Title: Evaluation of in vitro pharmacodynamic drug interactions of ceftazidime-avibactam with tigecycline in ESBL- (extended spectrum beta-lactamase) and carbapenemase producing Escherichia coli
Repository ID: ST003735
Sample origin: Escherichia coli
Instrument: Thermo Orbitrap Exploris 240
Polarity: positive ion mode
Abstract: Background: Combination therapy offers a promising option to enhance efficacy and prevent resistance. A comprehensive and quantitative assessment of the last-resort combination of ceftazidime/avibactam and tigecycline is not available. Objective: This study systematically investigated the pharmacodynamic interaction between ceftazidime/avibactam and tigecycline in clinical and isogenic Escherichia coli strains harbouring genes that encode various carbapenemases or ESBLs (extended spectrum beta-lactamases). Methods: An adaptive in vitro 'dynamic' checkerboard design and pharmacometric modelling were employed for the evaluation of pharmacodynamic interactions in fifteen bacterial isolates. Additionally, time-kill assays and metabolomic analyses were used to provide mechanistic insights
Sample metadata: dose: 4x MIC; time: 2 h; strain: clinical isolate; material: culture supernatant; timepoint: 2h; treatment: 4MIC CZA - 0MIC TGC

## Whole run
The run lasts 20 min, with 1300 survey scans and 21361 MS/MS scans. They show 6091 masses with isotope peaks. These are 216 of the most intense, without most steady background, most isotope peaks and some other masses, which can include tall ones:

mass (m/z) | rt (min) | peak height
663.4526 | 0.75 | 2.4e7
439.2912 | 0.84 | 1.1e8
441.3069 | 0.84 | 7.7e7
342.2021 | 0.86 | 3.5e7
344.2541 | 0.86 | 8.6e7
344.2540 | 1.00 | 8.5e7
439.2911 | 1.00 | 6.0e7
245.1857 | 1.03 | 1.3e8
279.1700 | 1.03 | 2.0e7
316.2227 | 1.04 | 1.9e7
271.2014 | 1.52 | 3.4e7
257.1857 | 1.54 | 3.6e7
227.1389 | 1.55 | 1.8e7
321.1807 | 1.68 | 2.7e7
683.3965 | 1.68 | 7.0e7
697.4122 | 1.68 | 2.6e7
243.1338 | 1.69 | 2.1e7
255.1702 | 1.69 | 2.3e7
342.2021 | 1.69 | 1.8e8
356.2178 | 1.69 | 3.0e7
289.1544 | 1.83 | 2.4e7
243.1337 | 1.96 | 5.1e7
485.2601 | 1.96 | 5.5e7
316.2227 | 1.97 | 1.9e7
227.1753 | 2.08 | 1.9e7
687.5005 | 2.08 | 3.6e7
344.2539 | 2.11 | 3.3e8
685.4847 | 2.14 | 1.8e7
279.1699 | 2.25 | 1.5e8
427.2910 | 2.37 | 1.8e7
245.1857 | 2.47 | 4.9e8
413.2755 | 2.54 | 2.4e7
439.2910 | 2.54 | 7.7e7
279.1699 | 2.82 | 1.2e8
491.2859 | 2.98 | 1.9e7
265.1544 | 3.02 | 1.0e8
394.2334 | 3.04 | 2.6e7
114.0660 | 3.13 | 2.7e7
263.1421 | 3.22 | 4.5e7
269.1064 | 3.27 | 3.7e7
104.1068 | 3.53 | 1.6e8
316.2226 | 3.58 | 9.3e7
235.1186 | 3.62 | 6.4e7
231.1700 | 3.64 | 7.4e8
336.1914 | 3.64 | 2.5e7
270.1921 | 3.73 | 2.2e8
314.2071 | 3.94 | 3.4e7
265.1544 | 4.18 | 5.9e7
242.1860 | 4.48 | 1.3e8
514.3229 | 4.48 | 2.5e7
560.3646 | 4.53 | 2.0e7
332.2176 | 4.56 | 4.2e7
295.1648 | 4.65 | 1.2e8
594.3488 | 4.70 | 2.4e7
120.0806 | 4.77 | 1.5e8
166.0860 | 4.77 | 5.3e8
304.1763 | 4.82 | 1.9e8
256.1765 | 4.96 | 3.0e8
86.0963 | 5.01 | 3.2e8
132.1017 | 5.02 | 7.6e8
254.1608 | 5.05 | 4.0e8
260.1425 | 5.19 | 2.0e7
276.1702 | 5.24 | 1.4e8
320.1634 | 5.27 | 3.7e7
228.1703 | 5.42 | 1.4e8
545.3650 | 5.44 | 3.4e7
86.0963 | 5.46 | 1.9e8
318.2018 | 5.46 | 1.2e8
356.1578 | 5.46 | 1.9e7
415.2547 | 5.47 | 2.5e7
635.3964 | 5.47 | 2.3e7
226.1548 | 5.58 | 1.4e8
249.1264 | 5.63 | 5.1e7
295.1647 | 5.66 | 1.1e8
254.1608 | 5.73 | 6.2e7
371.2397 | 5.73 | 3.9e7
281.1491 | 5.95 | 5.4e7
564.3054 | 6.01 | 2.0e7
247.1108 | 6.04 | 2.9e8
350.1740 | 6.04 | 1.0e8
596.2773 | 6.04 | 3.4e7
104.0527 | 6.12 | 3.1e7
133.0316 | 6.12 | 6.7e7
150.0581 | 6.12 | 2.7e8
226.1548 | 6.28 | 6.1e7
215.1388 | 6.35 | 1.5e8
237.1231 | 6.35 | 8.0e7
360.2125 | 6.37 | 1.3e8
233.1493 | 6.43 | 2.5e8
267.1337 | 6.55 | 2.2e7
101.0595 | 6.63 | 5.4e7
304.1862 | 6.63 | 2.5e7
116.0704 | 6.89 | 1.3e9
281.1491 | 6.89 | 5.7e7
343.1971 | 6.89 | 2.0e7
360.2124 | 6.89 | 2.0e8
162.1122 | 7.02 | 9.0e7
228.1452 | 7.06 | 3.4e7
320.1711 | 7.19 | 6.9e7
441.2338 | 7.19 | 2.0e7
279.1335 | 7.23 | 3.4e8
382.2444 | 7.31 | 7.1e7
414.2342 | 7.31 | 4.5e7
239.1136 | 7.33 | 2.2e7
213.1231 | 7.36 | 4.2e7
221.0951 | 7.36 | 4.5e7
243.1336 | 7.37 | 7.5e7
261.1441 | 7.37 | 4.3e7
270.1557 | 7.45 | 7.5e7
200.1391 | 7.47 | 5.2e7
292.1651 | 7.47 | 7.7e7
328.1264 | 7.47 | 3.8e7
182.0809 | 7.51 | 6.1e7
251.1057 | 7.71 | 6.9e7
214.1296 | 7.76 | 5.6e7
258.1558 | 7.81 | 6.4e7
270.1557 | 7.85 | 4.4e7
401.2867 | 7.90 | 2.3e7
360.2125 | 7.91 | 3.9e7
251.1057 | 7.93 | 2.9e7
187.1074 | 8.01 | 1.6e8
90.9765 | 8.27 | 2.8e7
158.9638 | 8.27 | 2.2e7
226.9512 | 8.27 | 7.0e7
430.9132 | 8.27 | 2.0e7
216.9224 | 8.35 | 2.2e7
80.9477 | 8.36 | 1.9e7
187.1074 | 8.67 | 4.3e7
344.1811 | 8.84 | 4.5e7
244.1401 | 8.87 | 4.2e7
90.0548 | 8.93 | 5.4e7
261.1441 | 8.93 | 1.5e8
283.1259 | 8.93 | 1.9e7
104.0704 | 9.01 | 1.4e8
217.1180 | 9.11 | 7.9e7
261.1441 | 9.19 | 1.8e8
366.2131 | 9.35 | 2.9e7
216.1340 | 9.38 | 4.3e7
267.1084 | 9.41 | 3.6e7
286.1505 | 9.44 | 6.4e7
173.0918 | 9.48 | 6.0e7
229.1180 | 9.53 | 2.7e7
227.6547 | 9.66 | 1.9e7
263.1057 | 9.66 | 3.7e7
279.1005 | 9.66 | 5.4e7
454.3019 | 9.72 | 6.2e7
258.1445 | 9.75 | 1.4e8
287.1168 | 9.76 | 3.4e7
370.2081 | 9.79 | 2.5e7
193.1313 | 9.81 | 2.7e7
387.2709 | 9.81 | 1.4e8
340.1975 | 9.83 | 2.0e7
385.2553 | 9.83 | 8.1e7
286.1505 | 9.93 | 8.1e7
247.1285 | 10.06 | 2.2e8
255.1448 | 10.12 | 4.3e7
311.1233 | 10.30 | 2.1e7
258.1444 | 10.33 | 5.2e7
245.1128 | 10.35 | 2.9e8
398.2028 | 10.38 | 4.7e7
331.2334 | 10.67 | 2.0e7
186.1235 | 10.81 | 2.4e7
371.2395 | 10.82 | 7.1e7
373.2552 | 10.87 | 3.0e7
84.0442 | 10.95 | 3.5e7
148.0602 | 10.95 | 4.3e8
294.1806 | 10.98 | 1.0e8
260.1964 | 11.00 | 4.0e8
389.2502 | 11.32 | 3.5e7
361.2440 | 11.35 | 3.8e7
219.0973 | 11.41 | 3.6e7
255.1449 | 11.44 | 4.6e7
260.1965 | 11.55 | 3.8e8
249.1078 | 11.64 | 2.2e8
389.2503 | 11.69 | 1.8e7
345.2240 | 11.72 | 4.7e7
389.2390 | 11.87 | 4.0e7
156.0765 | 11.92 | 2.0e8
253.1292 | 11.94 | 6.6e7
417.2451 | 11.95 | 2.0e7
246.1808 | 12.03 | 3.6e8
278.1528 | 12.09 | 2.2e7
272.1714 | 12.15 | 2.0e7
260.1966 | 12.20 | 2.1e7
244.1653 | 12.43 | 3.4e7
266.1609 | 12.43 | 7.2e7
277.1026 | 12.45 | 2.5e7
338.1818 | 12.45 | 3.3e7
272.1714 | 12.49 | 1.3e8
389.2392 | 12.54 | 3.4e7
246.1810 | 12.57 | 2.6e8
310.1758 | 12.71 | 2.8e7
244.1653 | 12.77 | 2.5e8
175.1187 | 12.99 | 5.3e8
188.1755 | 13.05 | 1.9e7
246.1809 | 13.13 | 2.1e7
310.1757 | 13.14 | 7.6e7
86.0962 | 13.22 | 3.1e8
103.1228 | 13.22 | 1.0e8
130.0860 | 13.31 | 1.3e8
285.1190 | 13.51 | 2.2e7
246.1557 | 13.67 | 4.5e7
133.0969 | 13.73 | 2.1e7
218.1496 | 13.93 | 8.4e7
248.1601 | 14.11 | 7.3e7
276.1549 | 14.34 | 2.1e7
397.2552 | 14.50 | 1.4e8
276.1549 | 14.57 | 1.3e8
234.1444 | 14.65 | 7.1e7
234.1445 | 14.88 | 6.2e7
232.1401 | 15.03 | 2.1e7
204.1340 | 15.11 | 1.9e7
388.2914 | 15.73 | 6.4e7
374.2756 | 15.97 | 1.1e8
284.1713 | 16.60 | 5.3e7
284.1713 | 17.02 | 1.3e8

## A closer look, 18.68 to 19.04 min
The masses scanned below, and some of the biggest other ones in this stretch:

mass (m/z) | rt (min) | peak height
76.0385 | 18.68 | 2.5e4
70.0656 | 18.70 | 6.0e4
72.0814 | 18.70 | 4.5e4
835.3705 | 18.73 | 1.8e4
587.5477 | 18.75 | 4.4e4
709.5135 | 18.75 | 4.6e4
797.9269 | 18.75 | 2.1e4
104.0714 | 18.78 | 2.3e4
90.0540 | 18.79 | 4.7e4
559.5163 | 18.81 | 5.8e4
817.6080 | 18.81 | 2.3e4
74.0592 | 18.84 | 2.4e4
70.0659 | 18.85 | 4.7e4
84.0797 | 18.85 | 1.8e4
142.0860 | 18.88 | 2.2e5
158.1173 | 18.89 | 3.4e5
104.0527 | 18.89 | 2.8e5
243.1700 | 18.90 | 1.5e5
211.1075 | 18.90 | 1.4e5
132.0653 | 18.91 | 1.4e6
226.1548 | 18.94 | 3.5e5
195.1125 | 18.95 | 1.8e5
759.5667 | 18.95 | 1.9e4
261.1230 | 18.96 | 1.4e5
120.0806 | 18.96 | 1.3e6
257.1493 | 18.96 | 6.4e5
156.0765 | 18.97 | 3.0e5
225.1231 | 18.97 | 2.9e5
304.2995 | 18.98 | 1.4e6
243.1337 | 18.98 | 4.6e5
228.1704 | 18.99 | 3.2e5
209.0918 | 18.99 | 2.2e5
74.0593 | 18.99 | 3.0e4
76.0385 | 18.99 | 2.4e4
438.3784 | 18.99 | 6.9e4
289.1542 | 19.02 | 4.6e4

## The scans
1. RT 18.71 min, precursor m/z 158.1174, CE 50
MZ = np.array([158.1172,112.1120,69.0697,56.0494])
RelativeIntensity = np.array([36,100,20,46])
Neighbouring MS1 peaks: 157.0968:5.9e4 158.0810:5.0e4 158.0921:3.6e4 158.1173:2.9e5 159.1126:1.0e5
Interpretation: Ion C8H16NO2+, likely [M+H]+ of C8H15NO2; structure open. Confidence 0.75. Likely class: Carboxylic acids and derivatives.
Structure candidates for C8H15NO2 [M+H]+, most likely first: 2-(3-methylpyrrolidin-1-yl)propanoic acid, CC1CCN(C(C)C(=O)O)C1: 0.11; 2-piperidin-1-ylpropanoic acid, CC(C(=O)O)N1CCCCC1: 0.05; 4-ethyl-2-methylpyrrolidine-2-carboxylic acid, CCC1CNC(C)(C(=O)O)C1: 0.03; none of these: 0.81
Fragment ions: 56.0494 C3H6N+; 69.0697 C5H9+ loss of C3H7NO2; 112.1120 C7H14N+ loss of CH2O2; 158.1172 C8H16NO2+ precursor

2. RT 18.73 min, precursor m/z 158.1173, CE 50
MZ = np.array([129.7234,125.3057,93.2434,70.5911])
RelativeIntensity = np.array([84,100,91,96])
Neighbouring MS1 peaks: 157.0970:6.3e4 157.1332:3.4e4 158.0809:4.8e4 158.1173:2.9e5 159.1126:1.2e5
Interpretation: Ion formula C8H16NO2+; adduct and structure open. This scan alone may not settle the call. Some main peaks are unassigned, so the spectrum may be mixed.

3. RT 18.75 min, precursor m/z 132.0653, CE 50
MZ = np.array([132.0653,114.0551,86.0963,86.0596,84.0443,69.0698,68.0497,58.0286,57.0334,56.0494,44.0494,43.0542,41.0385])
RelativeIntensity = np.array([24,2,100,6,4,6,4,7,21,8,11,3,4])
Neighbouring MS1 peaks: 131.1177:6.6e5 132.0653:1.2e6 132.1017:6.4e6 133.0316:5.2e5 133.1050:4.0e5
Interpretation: Ion formula C5H10NO3+; adduct and structure open. Some main peaks are unassigned, so the spectrum may be mixed. The spectrum may be mixed.

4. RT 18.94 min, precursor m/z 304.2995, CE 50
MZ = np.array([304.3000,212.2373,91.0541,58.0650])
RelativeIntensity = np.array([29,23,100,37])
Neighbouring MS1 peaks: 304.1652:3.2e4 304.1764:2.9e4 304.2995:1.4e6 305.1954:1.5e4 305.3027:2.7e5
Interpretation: Ion formula C21H38N+; adduct and structure open. Confidence 1.00. Likely class: Benzene and substituted derivatives.
Fragment ions: 58.0650 C3H8N+; 91.0541 C7H7+; 212.2373 C14H30N+ loss of C7H8; 304.3000 C21H38N+ precursor

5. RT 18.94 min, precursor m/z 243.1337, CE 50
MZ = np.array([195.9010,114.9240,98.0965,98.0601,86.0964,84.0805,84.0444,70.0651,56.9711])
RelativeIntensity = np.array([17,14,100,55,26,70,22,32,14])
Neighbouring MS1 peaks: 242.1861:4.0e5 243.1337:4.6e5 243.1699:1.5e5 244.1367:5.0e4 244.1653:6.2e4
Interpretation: Ion formula C11H19N2O4+; adduct and structure open. Confidence 0.99.
Fragment ions: 70.0651 C4H8N+; 84.0444 C4H6NO+; 84.0805 C5H10N+; 86.0964 C5H12N+; 98.0601 C5H8NO+; 98.0965 C6H12N+

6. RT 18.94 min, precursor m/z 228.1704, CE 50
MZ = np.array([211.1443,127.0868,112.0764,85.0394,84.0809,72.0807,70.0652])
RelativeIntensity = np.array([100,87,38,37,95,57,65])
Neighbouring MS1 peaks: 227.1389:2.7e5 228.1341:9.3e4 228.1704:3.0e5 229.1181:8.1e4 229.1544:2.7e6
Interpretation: Ion formula C11H22N3O2+; adduct and structure open. Confidence 0.97.
Fragment ions: 70.0652 C4H8N+; 72.0807 C4H10N+; 84.0809 C5H10N+; 85.0394 C3H5N2O+; 112.0764 C6H10NO+; 127.0868 C6H11N2O+; 211.1443 C11H19N2O2+ loss of NH3

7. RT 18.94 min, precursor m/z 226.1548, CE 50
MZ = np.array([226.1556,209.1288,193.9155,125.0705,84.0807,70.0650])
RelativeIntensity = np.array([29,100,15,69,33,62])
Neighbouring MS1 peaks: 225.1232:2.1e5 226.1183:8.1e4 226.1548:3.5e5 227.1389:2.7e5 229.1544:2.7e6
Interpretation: Ion formula C11H20N3O2+; adduct and structure open. Confidence 0.99. Likely class: Carboxylic acids and derivatives.
Fragment ions: 70.0650 C4H8N+; 84.0807 C5H10N+; 125.0705 C6H9N2O+; 209.1288 C11H17N2O2+ loss of NH3; 226.1556 C11H20N3O2+ precursor

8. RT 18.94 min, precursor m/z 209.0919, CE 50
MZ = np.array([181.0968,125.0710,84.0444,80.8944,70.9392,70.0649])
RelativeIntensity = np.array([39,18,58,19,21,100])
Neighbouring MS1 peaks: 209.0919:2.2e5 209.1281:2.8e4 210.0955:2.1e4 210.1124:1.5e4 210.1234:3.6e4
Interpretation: Ion formula C10H13N2O3+; adduct and structure open. Confidence 1.00. Likely class: Carboxylic acids and derivatives.
Structure candidates, most likely first: 1,7-diazatricyclo[7.3.0.03,7]dodecane-2,6,8-trione, O=C1C2CCC(=O)N2C(=O)C2CCCN12 as [M+H]+: 0.21; Cyclo(Pro-Glu), O=C(O)CCC1NC(=O)C2CCCN2C1=O as [M+H-H2O]+: 0.10; PyroGlu-Pro, O=C1CCC(C(=O)N2CCCC2C(=O)O)N1 as [M+H-H2O]+: 0.06; none of these: 0.63
Fragment ions: 70.0649 C4H8N+; 84.0444 C4H6NO+; 125.0710 C6H9N2O+ loss of C4H4O2; 181.0968 C9H13N2O2+ loss of CO

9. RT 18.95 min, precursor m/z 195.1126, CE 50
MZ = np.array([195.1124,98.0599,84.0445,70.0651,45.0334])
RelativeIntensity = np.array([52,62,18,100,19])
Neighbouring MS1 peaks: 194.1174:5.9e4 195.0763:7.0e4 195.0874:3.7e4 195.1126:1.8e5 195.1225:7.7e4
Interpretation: Ion formula C10H15N2O2+; adduct and structure open. Confidence 1.00.
Fragment ions: 45.0334 C2H5O+; 70.0651 C4H8N+; 84.0445 C4H6NO+; 98.0599 C5H8NO+ loss of C5H7NO; 195.1124 C10H15N2O2+ precursor

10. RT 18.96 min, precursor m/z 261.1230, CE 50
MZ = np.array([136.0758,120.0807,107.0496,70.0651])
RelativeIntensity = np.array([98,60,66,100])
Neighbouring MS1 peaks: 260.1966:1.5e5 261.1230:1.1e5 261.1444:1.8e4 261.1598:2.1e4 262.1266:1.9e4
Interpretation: [M+H]+ of C14H16N2O3: cyclo(tyrosyl-prolyl), O=C1NC(Cc2ccc(O)cc2)C(=O)N2CCCC12, or an isomer much like it. Confidence 0.95. Likely class: Carboxylic acids and derivatives.
Structure candidates for C14H16N2O3 [M+H]+, most likely first: cyclo(tyrosyl-prolyl), O=C1NC(Cc2ccc(O)cc2)C(=O)N2CCCC12: 0.46; none of these: 0.54
Fragment ions: 70.0651 C4H8N+; 107.0496 C7H7O+; 120.0807 C8H10N+; 136.0758 C8H10NO+

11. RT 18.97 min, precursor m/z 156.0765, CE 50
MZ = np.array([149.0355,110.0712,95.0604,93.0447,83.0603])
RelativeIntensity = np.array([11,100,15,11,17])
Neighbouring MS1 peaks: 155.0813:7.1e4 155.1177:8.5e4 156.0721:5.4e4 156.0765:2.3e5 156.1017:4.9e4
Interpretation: Ion C6H10N3O2+, likely [M+H]+ of C6H9N3O2; structure open. Confidence 1.00. Likely class: Carboxylic acids and derivatives.
Structure candidates for C6H9N3O2 [M+H]+, most likely first: histidine, NC(Cc1c[nH]cn1)C(=O)O: 0.34; none of these: 0.66
Fragment ions: 83.0603 C4H7N2+ loss of C2H3NO2; 93.0447 C5H5N2+ loss of CH5NO2; 95.0604 C5H7N2+ loss of CH3NO2; 110.0712 C5H8N3+ loss of CH2O2

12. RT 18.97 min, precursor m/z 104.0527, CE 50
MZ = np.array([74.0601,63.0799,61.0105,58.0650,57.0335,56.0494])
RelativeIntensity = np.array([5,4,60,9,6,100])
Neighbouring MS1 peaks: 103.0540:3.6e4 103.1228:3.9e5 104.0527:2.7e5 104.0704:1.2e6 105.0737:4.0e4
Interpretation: Ion formula C4H10NS+; adduct and structure open. May be an in-source fragment. Confidence 1.00.
Fragment ions: 56.0494 C3H6N+ loss of CH4S; 58.0650 C3H8N+ loss of CH2S; 61.0105 C2H5S+ loss of C2H5N

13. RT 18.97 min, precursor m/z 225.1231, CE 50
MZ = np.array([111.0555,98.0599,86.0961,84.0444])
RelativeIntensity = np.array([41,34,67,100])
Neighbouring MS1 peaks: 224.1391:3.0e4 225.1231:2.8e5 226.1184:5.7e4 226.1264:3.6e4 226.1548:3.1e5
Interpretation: Ion formula C11H17N2O3+; adduct and structure open. Confidence 0.99.
Fragment ions: 84.0444 C4H6NO+; 86.0961 C5H12N+; 98.0599 C5H8NO+; 111.0555 C5H7N2O+

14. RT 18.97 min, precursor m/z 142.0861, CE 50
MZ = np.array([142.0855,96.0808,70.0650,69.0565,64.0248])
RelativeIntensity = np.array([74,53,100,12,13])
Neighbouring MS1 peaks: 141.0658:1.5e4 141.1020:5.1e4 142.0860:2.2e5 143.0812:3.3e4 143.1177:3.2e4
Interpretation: Ion formula C7H12NO2+; adduct and structure open. Confidence 0.99.
Fragment ions: 70.0650 C4H8N+ loss of C3H4O2; 96.0808 C6H10N+ loss of CH2O2; 142.0855 C7H12NO2+ precursor

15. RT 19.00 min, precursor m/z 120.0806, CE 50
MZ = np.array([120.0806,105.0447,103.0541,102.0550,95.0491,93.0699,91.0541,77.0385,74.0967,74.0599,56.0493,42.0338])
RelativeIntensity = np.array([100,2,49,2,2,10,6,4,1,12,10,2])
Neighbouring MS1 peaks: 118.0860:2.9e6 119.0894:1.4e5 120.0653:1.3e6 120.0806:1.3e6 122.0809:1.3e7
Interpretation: Ion formula C8H10N+; adduct and structure open. May be an in-source fragment. Confidence 1.00.
Fragment ions: 42.0338 C2H4N+ loss of C6H6; 56.0493 C3H6N+ loss of C5H4; 77.0385 C6H5+ loss of C2H5N; 91.0541 C7H7+ loss of CH3N; 93.0699 C7H9+ loss of HCN; 103.0541 C8H7+ loss of NH3; 120.0806 C8H10N+ precursor

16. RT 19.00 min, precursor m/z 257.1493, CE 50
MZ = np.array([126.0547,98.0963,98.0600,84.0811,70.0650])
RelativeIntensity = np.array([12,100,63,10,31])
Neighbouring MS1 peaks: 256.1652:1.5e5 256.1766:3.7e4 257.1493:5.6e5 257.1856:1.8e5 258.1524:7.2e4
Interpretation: Ion C12H21N2O4+, likely [M+H]+ of C12H20N2O4; structure open. Confidence 0.76. Likely class: Carboxylic acids and derivatives.
Structure candidates for C12H20N2O4 [M+H]+, most likely first: CCC(C)C(NC(=O)CN1CCCC1=O)C(=O)O: 0.10; CC(C)CC(NC(=O)C1CCCN1C=O)C(=O)O (in silico): 0.06; CCC(C)C(NC(=O)C1CCCN1C=O)C(=O)O (in silico): 0.05; CC(C)CC(NC(=O)CN1CCCC1=O)C(=O)O: 0.03; none of these: 0.76
Fragment ions: 70.0650 C4H8N+; 84.0811 C5H10N+; 98.0600 C5H8NO+; 98.0963 C6H12N+; 126.0547 C6H8NO2+

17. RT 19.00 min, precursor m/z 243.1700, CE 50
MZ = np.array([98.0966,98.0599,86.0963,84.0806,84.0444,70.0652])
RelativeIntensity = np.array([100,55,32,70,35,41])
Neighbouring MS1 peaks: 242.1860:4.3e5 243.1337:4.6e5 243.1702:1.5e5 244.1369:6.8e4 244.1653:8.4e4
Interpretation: Ion formula C12H23N2O3+; adduct and structure open. Confidence 0.96.
Fragment ions: 70.0652 C4H8N+; 84.0444 C4H6NO+; 84.0806 C5H10N+; 86.0963 C5H12N+; 98.0599 C5H8NO+; 98.0966 C6H12N+

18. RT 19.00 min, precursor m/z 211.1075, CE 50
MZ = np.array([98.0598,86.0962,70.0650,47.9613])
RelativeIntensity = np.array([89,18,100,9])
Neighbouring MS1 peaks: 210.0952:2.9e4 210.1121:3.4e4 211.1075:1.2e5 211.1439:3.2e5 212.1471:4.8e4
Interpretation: Ion formula C10H15N2O3+; adduct and structure open. Confidence 0.99.
Structure candidates for C10H14N2O3 [M+H]+, most likely first: Cyclic-Pro-hyp, O=C1C2CC(O)CN2C(=O)C2CCCN12: 0.11; none of these: 0.89
Fragment ions: 70.0650 C4H8N+; 86.0962 C5H12N+; 98.0598 C5H8NO+

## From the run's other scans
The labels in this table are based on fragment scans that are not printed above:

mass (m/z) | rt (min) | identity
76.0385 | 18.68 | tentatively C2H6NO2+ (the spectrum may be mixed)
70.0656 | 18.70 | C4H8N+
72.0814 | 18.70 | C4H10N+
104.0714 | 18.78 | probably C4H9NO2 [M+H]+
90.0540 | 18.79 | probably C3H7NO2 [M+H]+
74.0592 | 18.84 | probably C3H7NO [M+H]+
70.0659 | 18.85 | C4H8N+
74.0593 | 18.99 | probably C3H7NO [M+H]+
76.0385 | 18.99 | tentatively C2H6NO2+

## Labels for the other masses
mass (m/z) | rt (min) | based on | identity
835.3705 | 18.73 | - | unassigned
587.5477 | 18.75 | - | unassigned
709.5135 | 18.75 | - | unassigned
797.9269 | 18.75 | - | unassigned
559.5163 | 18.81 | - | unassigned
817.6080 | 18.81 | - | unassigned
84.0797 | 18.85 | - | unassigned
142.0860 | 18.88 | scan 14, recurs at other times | C7H12NO2+ (perhaps background, or a peak's tail)
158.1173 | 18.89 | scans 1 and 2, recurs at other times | probably C8H15NO2 [M+H]+ (perhaps background, or a peak's tail)
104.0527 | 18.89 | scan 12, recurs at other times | C4H10NS+ (perhaps background, or a peak's tail)
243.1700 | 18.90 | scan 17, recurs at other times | C12H23N2O3+ (perhaps background, or a peak's tail)
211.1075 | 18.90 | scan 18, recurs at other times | C10H15N2O3+ (perhaps background, or a peak's tail)
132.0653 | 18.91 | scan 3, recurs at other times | probably C5H10NO3+ (the spectrum may be mixed) (perhaps background, or a peak's tail)
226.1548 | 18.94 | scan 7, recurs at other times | C11H20N3O2+ (perhaps background, or a peak's tail)
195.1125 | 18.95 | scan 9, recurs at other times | C10H15N2O2+ (perhaps background, or a peak's tail)
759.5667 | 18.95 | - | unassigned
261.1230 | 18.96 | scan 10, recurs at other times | cyclo(tyrosyl-prolyl) or an isomer, C14H16N2O3 [M+H]+ (perhaps background, or a peak's tail)
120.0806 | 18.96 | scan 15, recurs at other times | C8H10N+ (perhaps background, or a peak's tail)
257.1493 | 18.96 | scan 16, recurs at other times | probably C12H20N2O4 [M+H]+ (perhaps background, or a peak's tail)
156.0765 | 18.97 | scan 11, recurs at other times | probably C6H9N3O2 [M+H]+ (perhaps background, or a peak's tail)
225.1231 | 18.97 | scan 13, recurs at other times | C11H17N2O3+ (perhaps background, or a peak's tail)
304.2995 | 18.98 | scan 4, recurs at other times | C21H38N+ (perhaps background, or a peak's tail)
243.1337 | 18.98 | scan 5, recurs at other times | C11H19N2O4+ (perhaps background, or a peak's tail)
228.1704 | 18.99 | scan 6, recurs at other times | C11H22N3O2+ (perhaps background, or a peak's tail)
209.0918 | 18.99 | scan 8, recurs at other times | C10H13N2O3+ (perhaps background, or a peak's tail)
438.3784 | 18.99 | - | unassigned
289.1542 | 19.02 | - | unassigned